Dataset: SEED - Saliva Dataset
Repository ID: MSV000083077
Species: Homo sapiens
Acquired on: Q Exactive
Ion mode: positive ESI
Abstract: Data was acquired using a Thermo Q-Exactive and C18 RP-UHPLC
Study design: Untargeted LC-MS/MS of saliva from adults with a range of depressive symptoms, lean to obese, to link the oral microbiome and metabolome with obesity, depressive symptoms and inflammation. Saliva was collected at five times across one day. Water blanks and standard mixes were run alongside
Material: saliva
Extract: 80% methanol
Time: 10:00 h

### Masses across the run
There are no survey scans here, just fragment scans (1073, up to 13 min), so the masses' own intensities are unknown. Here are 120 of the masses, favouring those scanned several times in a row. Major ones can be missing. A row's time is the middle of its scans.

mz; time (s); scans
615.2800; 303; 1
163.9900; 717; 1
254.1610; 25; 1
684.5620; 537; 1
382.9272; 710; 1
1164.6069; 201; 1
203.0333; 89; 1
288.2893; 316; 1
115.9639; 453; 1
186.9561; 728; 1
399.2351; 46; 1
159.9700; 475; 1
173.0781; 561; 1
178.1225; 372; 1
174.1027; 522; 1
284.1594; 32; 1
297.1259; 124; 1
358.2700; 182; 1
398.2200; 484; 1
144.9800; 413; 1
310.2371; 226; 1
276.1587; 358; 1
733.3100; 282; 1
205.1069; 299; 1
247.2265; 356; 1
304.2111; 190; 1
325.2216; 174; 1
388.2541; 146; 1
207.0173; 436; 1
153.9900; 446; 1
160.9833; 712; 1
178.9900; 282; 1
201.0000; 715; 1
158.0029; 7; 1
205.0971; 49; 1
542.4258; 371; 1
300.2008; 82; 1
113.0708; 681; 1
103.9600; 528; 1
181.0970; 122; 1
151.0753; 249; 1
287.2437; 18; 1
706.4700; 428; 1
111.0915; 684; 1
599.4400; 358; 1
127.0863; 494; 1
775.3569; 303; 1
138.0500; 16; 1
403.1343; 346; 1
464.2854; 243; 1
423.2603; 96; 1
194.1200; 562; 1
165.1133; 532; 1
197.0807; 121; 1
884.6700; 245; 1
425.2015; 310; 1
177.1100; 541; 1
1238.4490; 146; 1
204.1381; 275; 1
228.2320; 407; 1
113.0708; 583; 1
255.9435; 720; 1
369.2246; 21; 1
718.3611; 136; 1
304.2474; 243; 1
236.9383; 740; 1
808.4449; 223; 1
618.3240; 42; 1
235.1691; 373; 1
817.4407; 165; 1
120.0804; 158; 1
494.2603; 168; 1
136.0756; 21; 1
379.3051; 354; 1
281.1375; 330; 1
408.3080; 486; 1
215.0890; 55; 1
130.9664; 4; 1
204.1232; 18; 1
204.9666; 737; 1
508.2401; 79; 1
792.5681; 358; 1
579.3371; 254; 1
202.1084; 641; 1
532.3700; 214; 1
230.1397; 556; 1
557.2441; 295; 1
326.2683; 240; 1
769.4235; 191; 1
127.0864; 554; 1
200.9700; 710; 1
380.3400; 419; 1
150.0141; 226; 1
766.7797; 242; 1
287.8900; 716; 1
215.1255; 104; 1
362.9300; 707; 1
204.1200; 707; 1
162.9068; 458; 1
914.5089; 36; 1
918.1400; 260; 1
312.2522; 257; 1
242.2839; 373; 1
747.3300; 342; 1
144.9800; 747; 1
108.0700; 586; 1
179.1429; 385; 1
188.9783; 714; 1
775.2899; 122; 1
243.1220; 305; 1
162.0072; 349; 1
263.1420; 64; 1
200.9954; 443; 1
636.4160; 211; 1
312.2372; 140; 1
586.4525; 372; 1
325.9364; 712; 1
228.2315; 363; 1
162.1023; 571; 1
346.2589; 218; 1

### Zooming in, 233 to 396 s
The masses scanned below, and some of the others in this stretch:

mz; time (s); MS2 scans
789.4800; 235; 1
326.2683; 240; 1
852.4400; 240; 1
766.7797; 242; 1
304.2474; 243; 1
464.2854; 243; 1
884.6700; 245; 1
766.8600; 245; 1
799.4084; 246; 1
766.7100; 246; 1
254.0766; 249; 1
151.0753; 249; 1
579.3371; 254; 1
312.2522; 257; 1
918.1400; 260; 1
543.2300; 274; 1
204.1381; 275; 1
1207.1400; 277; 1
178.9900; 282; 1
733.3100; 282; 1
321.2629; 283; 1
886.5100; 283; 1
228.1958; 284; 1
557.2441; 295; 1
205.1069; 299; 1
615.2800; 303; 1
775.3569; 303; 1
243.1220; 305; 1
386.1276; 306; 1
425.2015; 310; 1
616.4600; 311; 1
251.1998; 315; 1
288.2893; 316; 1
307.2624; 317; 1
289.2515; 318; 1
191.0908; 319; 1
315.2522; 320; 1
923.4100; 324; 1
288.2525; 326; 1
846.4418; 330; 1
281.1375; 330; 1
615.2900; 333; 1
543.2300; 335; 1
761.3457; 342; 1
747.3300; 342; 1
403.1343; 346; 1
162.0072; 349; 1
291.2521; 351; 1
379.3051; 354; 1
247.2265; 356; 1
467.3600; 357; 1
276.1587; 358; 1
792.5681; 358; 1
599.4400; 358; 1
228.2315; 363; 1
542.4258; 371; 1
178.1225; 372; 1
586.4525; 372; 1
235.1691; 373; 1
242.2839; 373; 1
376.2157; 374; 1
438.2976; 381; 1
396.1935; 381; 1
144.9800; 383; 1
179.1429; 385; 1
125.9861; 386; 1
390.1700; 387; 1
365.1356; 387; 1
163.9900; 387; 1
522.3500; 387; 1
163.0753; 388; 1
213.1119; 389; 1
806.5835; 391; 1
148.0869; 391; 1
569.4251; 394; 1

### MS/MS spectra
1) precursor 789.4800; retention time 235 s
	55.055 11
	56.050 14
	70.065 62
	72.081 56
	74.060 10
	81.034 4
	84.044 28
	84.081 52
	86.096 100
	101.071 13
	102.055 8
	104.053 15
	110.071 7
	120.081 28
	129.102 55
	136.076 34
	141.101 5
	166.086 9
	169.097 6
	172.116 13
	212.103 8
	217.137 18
Small ions: 120.081 C8H10N+, 102.055 C4H8NO2+, 101.071 C4H9N2O+, 86.096 C5H12N+, 84.081 C5H10N+, 84.044 C4H6NO+, 74.060 C3H8NO+, 72.081 C4H10N+, 70.065 C4H8N+, 56.050 C3H6N+, 55.055 C4H7+. Often a marker: 120.081 (phenylalanine immonium), 86.096 (leucine or isoleucine immonium), 84.081 (lysine or pipecolate immonium); isomers are possible. No confident formula. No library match.

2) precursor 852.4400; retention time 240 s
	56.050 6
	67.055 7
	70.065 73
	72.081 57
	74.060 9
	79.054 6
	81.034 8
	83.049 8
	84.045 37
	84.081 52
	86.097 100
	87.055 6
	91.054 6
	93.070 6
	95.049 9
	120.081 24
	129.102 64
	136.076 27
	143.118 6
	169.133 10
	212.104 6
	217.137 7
Small ions: 143.118 C7H15N2O+, 120.081 C8H10N+, 93.070 C7H9+, 91.054 C7H7+, 87.055 C3H7N2O+, 86.097 C5H12N+, 84.081 C5H10N+, 84.045 C4H6NO+, 83.049 C5H7O+, 81.034 C5H5O+, 79.054 C6H7+, 74.060 C3H8NO+, 72.081 C4H10N+, 70.065 C4H8N+, 67.055 C5H7+, 56.050 C3H6N+. Often a marker: 120.081 (phenylalanine immonium), 86.097 (leucine or isoleucine immonium), 84.081 (lysine or pipecolate immonium); isomers are possible. No confident formula. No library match.

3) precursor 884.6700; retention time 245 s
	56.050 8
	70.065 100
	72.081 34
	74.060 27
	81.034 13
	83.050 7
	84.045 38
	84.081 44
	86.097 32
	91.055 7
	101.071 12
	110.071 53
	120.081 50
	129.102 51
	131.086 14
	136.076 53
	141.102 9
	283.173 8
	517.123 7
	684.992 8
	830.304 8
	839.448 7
Small ions: 141.102 C7H13N2O+, 136.076 C8H10NO+, 131.086 C10H11+, 129.102 C6H13N2O+, 120.081 C8H10N+, 101.071 C4H9N2O+, 91.055 C7H7+, 86.097 C5H12N+, 84.081 C5H10N+, 84.045 C4H6NO+, 83.050 C5H7O+, 74.060 C3H8NO+, 72.081 C4H10N+, 70.065 C4H8N+, 56.050 C3H6N+. Often a marker: 136.076 (tyrosine immonium), 120.081 (phenylalanine immonium), 86.097 (leucine or isoleucine immonium); isomers are possible. No confident formula. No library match.

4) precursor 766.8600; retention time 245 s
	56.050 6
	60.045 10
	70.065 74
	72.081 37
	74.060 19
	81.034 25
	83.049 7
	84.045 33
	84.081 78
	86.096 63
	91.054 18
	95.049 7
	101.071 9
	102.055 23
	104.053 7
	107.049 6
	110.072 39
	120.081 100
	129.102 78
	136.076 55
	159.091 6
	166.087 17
Small ions: 159.091 C10H11N2+, 120.081 C8H10N+, 107.049 C7H7O+, 102.055 C4H8NO2+, 101.071 C4H9N2O+, 91.054 C7H7+, 86.096 C5H12N+, 84.081 C5H10N+, 84.045 C4H6NO+, 81.034 C5H5O+, 74.060 C3H8NO+, 72.081 C4H10N+, 70.065 C4H8N+, 60.045 C2H6NO+, 56.050 C3H6N+. Often a marker: 120.081 (phenylalanine immonium), 91.054 (benzyl or tropylium), 86.096 (leucine or isoleucine immonium); isomers are possible. No confident formula. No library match.

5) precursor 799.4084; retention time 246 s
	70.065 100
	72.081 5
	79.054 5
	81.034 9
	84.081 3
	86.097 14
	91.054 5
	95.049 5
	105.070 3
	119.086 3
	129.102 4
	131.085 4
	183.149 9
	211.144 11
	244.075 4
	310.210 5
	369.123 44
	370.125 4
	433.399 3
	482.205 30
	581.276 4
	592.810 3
Small ions: 91.054 C7H7+, 86.097 C5H12N+, 81.034 C5H5O+, 72.081 C4H10N+, 70.065 C4H8N+. Often a marker: 70.065 (proline immonium); isomers are possible. No confident formula. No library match.

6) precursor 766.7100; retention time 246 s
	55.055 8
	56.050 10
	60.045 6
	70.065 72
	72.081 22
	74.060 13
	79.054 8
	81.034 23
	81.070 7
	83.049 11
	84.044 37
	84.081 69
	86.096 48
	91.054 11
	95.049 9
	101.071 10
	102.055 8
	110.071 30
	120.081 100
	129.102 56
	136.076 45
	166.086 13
Small ions: 136.076 C8H10NO+, 120.081 C8H10N+, 102.055 C4H8NO2+, 101.071 C4H9N2O+, 91.054 C7H7+, 86.096 C5H12N+, 84.081 C5H10N+, 84.044 C4H6NO+, 83.049 C5H7O+, 81.070 C6H9+, 79.054 C6H7+, 74.060 C3H8NO+, 72.081 C4H10N+, 70.065 C4H8N+, 60.045 C2H6NO+, 56.050 C3H6N+, 55.055 C4H7+. Often a marker: 136.076 (tyrosine immonium), 120.081 (phenylalanine immonium), 86.096 (leucine or isoleucine immonium); isomers are possible. No confident formula. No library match.

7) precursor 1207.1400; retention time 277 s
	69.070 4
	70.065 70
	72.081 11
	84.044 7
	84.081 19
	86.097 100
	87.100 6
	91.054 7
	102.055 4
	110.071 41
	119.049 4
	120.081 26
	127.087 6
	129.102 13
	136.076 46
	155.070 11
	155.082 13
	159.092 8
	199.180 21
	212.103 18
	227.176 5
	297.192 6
Small ions: 159.092 C10H11N2+, 155.082 C7H11N2O2+, 120.081 C8H10N+, 91.054 C7H7+, 86.097 C5H12N+, 84.081 C5H10N+, 84.044 C4H6NO+, 72.081 C4H10N+, 70.065 C4H8N+. Often a marker: 120.081 (phenylalanine immonium), 86.097 (leucine or isoleucine immonium), 84.081 (lysine or pipecolate immonium); isomers are possible. No confident formula. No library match.

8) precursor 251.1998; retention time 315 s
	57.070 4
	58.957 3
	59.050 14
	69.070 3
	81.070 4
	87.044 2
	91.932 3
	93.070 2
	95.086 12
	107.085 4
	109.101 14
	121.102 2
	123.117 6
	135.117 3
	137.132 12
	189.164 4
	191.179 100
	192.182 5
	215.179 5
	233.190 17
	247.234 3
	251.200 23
C16H26O2, [M+H]+: Sclareolide or an isomer (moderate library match). CC1(C)CCCC2(C)C1CCC1(C)OC(=O)CC12. Belongs to Organoheterocyclic compounds > Naphthofurans.
Peak formulas, by exact mass: m/z 251.200 C16H27O2+ (precursor) | m/z 233.190 C16H25O+ loss of H2O | m/z 215.179 C16H23+ loss of 2 H2O | m/z 191.179 C14H23+ loss of C2H4O2 | m/z 189.164 C14H21+ loss of C2H6O2 | m/z 137.132 C10H17+ | m/z 135.117 C10H15+ | m/z 123.117 C9H15+ | m/z 121.102 C9H13+ | m/z 109.101 C8H13+ | m/z 107.085 C8H11+ | m/z 95.086 C7H11+ | m/z 93.070 C7H9+ | m/z 81.070 C6H9+ | m/z 69.070 C5H9+ | m/z 57.070 C4H9+

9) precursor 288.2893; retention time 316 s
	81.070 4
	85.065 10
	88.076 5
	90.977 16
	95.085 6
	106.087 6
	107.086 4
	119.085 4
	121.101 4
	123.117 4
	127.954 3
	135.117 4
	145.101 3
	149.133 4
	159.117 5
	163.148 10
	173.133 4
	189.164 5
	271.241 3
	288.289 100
The ion is C17H38NO2+. A better scan would help confirm this.

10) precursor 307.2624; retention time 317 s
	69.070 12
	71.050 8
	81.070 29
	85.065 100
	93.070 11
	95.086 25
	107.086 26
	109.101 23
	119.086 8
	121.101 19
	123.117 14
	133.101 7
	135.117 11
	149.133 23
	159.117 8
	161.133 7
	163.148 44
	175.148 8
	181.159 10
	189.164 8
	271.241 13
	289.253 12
The ion is C20H35O2+. Estimated probability 1.00.
Peak formulas, by exact mass: m/z 289.253 C20H33O+ loss of H2O | m/z 271.241 C20H31+ loss of 2 H2O | m/z 189.164 C14H21+ | m/z 181.159 C12H21O+ | m/z 175.148 C13H19+ | m/z 163.148 C12H19+ | m/z 161.133 C12H17+ | m/z 159.117 C12H15+ | m/z 149.133 C11H17+ | m/z 135.117 C10H15+ | m/z 133.101 C10H13+ | m/z 123.117 C9H15+ | m/z 121.101 C9H13+ | m/z 119.086 C9H11+ | m/z 109.101 C8H13+ | m/z 107.086 C8H11+ | m/z 95.086 C7H11+ | m/z 93.070 C7H9+ | m/z 85.065 C5H9O+ | m/z 81.070 C6H9+ | m/z 71.050 C4H7O+ | m/z 69.070 C5H9+

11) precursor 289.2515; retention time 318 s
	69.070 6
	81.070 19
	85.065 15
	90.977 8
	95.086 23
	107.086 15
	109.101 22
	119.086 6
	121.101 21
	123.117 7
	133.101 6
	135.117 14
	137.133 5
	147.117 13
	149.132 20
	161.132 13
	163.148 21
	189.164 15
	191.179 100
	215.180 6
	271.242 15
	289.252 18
The ion is C20H33O+. Estimated probability 1.00.
Peak formulas, by exact mass: m/z 289.252 C20H33O+ (precursor) | m/z 271.242 C20H31+ loss of H2O | m/z 215.180 C16H23+ loss of C4H10O | m/z 191.179 C14H23+ loss of C6H10O | m/z 189.164 C14H21+ | m/z 163.148 C12H19+ | m/z 161.132 C12H17+ | m/z 149.132 C11H17+ | m/z 147.117 C11H15+ | m/z 137.133 C10H17+ | m/z 135.117 C10H15+ | m/z 133.101 C10H13+ | m/z 123.117 C9H15+ | m/z 121.101 C9H13+ | m/z 119.086 C9H11+ | m/z 109.101 C8H13+ | m/z 107.086 C8H11+ | m/z 95.086 C7H11+ | m/z 85.065 C5H9O+ | m/z 81.070 C6H9+ | m/z 69.070 C5H9+

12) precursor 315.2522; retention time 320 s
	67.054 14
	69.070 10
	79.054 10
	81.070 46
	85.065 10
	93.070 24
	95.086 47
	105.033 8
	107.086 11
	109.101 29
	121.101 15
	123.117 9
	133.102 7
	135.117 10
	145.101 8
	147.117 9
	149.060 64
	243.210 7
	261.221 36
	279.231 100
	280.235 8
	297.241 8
Likely formula C18H34O4 ([M+H]+, ion C18H35O4+). Estimated probability 0.76. Class: Fatty Acyls.
Peak formulas, by exact mass: m/z 297.241 C18H33O3+ loss of H2O | m/z 279.231 C18H31O2+ loss of 2 H2O | m/z 261.221 C18H29O+ loss of 3 H2O | m/z 243.210 C18H27+ | m/z 147.117 C11H15+ | m/z 145.101 C11H13+ | m/z 135.117 C10H15+ | m/z 133.102 C10H13+ | m/z 123.117 C9H15+ | m/z 121.101 C9H13+ | m/z 109.101 C8H13+ | m/z 107.086 C8H11+ | m/z 105.033 C7H5O+ | m/z 95.086 C7H11+ | m/z 93.070 C7H9+ | m/z 85.065 C5H9O+ | m/z 81.070 C6H9+ | m/z 79.054 C6H7+ | m/z 69.070 C5H9+ | m/z 67.054 C5H7+

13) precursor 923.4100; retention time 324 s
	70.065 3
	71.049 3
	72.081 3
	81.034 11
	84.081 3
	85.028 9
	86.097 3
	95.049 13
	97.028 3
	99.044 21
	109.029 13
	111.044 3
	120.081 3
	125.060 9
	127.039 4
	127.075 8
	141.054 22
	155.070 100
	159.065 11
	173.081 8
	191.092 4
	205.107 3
Small ions: 127.075 C7H11O2+, 125.060 C7H9O2+, 109.029 C6H5O2+, 95.049 C6H7O+, 85.028 C4H5O2+, 81.034 C5H5O+. No confident formula. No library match.

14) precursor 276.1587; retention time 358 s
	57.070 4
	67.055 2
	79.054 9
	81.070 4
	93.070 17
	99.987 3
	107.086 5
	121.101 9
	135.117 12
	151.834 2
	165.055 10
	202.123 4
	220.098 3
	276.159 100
Likely formula C16H21NO3 ([M+H]+, ion C16H22NO3+). Estimated probability 0.71.
Peak formulas, by exact mass: m/z 276.159 C16H22NO3+ (precursor) | m/z 202.123 C13H16NO+ loss of C3H6O2 | m/z 165.055 C9H9O3+ | m/z 135.117 C10H15+ | m/z 121.101 C9H13+ | m/z 107.086 C8H11+ | m/z 93.070 C7H9+ | m/z 81.070 C6H9+ | m/z 79.054 C6H7+ | m/z 67.055 C5H7+ | m/z 57.070 C4H9+

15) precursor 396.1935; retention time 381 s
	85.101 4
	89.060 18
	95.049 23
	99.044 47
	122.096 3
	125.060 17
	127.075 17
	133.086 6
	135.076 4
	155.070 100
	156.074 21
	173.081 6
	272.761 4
Best ion formula, uncertain: C17H31O10+. The selected precursor is its M+1 isotope peak. Estimated probability 0.60.

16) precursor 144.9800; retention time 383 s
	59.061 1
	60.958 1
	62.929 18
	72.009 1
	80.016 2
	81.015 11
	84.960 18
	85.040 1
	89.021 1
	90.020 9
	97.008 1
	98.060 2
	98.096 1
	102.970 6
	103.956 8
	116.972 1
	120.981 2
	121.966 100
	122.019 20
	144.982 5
Reads as inorganic or metal-containing ion. A better scan would help confirm this. Estimated probability 0.78.

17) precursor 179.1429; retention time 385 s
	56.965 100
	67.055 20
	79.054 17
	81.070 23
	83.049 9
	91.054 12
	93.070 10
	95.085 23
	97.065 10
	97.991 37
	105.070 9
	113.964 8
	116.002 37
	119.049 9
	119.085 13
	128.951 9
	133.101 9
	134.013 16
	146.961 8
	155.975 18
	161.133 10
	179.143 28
The ion is C12H19O+. Much of the strong signal is not assigned to this ion.

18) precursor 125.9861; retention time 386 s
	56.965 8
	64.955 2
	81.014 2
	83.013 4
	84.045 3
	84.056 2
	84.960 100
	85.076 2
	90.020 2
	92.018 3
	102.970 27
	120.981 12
Likely calcium adduct ion: CaC3H4NO2+. Estimated probability 0.65.

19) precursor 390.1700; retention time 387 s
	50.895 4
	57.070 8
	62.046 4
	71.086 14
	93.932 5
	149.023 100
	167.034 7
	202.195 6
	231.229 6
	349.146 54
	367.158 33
Small ions: 71.086 C5H11+, 57.070 C4H9+. No confident formula. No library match.

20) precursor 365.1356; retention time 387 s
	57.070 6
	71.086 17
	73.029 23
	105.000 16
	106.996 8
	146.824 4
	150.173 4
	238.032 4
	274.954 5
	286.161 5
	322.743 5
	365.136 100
The ion is C20H22NaO5+. This ion alone may not settle the call.

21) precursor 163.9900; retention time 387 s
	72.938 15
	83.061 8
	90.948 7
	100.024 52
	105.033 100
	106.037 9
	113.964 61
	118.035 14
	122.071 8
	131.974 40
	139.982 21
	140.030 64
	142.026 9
Reads as inorganic or metal-containing ion. A better scan would help confirm this. Estimated probability 0.78.

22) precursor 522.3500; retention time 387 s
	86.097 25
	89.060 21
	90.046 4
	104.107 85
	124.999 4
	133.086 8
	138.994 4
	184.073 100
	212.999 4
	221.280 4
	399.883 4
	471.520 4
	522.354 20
Small ions: 104.107 C5H14NO+, 89.060 C4H9O2+, 86.097 C5H12N+. Often a marker: 104.107 (choline), 89.060 (polyethylene glycol unit); isomers are possible. No confident formula. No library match.

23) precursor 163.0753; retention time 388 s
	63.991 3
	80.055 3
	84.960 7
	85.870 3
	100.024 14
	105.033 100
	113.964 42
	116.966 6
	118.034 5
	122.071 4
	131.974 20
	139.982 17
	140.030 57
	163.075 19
The ion is C10H11O2+.

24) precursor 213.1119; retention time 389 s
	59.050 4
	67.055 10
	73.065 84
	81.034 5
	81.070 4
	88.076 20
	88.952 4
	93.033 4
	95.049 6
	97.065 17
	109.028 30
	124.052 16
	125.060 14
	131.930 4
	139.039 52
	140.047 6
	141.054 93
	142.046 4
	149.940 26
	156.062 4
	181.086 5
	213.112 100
Likely formula C11H16O4 ([M+H]+, ion C11H17O4+). Estimated probability 0.84.
Peak formulas, by exact mass: m/z 213.112 C11H17O4+ (precursor) | m/z 181.086 C10H13O3+ loss of CH4O | m/z 141.054 C7H9O3+ loss of C4H8O | m/z 139.039 C7H7O3+ loss of C4H10O | m/z 125.060 C7H9O2+ loss of C4H8O2 | m/z 124.052 C7H8O2+• | m/z 109.028 C6H5O2+ | m/z 97.065 C6H9O+ | m/z 95.049 C6H7O+ | m/z 93.033 C6H5O+ | m/z 81.034 C5H5O+ | m/z 73.065 C4H9O+ | m/z 67.055 C5H7+ | m/z 59.050 C3H7O+

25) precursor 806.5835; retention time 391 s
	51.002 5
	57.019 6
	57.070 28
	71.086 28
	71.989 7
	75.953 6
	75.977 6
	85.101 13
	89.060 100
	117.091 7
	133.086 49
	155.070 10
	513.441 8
Tentatively CCCCCCCCCCCOCCOCCOCCOCCOCCOCCOCCOCCOCCOCCOCCOCCOCCOCCO or a related isomer (C39H80O15, [M+NH4]+). A better scan would help confirm this. Estimated probability 0.50.
Possible structures for C39H80O15 [M+NH4]+ (probability): CCCCCCCCCCCOCCOCCOCCOCCOCCOCCOCCOCCOCCOCCOCCOCCOCCOCCO: 27% | other: 73%
Peak formulas, by exact mass: m/z 155.070 C8H11O3+ | m/z 133.086 C6H13O3+ | m/z 117.091 C6H13O2+ | m/z 89.060 C4H9O2+ | m/z 85.101 C6H13+ | m/z 71.086 C5H11+ | m/z 57.070 C4H9+

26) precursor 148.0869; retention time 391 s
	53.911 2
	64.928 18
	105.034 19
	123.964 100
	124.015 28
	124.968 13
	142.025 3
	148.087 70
The ion is C8H10N3+. A better scan would help confirm this. Much of the strong signal is not assigned to this ion.

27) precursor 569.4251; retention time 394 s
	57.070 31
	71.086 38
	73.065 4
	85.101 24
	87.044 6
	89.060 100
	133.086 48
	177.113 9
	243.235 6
Tentatively CCCCCCCCCCCOCCOCCOCCOCCOCCOCCOCCOCCOCCO or a related isomer (C29H60O10, [M+H]+). Estimated probability 0.53. Class: Organooxygen compounds.
Peak formulas, by exact mass: m/z 177.113 C8H17O4+ | m/z 133.086 C6H13O3+ | m/z 89.060 C4H9O2+ | m/z 87.044 C4H7O2+ | m/z 85.101 C6H13+ | m/z 73.065 C4H9O+ | m/z 71.086 C5H11+ | m/z 57.070 C4H9+

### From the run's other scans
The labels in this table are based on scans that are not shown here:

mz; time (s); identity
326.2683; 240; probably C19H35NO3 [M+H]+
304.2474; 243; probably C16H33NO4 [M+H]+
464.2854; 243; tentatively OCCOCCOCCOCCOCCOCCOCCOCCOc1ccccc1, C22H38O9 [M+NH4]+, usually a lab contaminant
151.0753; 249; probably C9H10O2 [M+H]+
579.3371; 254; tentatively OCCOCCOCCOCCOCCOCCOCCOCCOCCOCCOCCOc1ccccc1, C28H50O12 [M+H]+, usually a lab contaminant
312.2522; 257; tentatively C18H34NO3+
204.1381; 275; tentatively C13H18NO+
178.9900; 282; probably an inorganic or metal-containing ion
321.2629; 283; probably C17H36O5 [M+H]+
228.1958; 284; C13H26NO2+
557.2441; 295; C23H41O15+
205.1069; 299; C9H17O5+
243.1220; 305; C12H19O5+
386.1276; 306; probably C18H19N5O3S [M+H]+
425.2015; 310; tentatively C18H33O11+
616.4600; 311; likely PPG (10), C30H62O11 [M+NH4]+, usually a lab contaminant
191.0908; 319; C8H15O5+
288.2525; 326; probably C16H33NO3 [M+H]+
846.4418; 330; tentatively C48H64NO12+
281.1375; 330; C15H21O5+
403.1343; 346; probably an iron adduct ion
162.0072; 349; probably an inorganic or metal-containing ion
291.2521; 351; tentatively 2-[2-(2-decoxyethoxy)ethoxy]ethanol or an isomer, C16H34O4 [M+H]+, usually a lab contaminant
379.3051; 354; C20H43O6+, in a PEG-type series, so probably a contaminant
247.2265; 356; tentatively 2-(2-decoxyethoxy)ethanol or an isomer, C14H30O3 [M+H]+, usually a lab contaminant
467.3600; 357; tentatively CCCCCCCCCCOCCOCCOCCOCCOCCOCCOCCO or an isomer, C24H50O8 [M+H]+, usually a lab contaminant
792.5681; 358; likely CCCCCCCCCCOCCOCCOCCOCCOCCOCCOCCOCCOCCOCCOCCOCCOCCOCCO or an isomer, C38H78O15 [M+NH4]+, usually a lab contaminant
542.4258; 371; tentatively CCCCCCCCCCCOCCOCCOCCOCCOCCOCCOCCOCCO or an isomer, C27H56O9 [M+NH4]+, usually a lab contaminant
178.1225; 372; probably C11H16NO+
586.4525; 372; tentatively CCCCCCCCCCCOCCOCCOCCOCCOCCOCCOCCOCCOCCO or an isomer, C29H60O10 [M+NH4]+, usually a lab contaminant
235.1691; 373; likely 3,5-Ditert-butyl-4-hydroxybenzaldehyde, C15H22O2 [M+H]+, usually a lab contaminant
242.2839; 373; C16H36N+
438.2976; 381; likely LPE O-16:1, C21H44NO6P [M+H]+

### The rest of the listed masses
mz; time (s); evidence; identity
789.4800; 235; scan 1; unknown
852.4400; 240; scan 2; unknown
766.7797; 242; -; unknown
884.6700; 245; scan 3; unknown
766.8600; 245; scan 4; unknown
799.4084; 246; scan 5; unknown
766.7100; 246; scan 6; unknown
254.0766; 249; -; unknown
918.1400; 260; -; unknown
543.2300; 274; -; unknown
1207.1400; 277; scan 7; unknown
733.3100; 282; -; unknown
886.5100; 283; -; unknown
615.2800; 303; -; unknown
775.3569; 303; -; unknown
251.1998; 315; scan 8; tentatively Sclareolide or an isomer, C16H26O2 [M+H]+
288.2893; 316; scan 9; probably C17H38NO2+
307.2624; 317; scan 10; C20H35O2+
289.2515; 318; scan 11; C20H33O+
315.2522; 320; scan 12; probably C18H34O4 [M+H]+
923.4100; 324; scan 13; unknown
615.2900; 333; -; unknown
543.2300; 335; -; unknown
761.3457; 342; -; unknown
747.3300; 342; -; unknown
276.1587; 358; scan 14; probably C16H21NO3 [M+H]+
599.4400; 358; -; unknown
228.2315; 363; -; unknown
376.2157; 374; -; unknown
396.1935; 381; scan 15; perhaps an isotope peak of C17H31O10+
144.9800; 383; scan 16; probably an inorganic or metal-containing ion
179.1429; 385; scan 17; probably C12H19O+ (the spectrum may be mixed)
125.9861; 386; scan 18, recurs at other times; probably a calcium adduct ion (perhaps background, or a peak's tail)
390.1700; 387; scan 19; unknown
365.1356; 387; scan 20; probably C20H22NaO5+
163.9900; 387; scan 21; probably an inorganic or metal-containing ion
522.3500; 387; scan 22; unknown
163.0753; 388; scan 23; probably C10H11O2+
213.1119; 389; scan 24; probably C11H16O4 [M+H]+
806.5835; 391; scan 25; tentatively CCCCCCCCCCCOCCOCCOCCOCCOCCOCCOCCOCCOCCOCCOCCOCCOCCOCCO or an isomer, C39H80O15 [M+NH4]+, usually a lab contaminant
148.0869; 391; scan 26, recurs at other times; probably C8H10N3+ (the spectrum may be mixed) (perhaps background, or a peak's tail)
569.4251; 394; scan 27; tentatively CCCCCCCCCCCOCCOCCOCCOCCOCCOCCOCCOCCOCCO or an isomer, C29H60O10 [M+H]+, usually a lab contaminant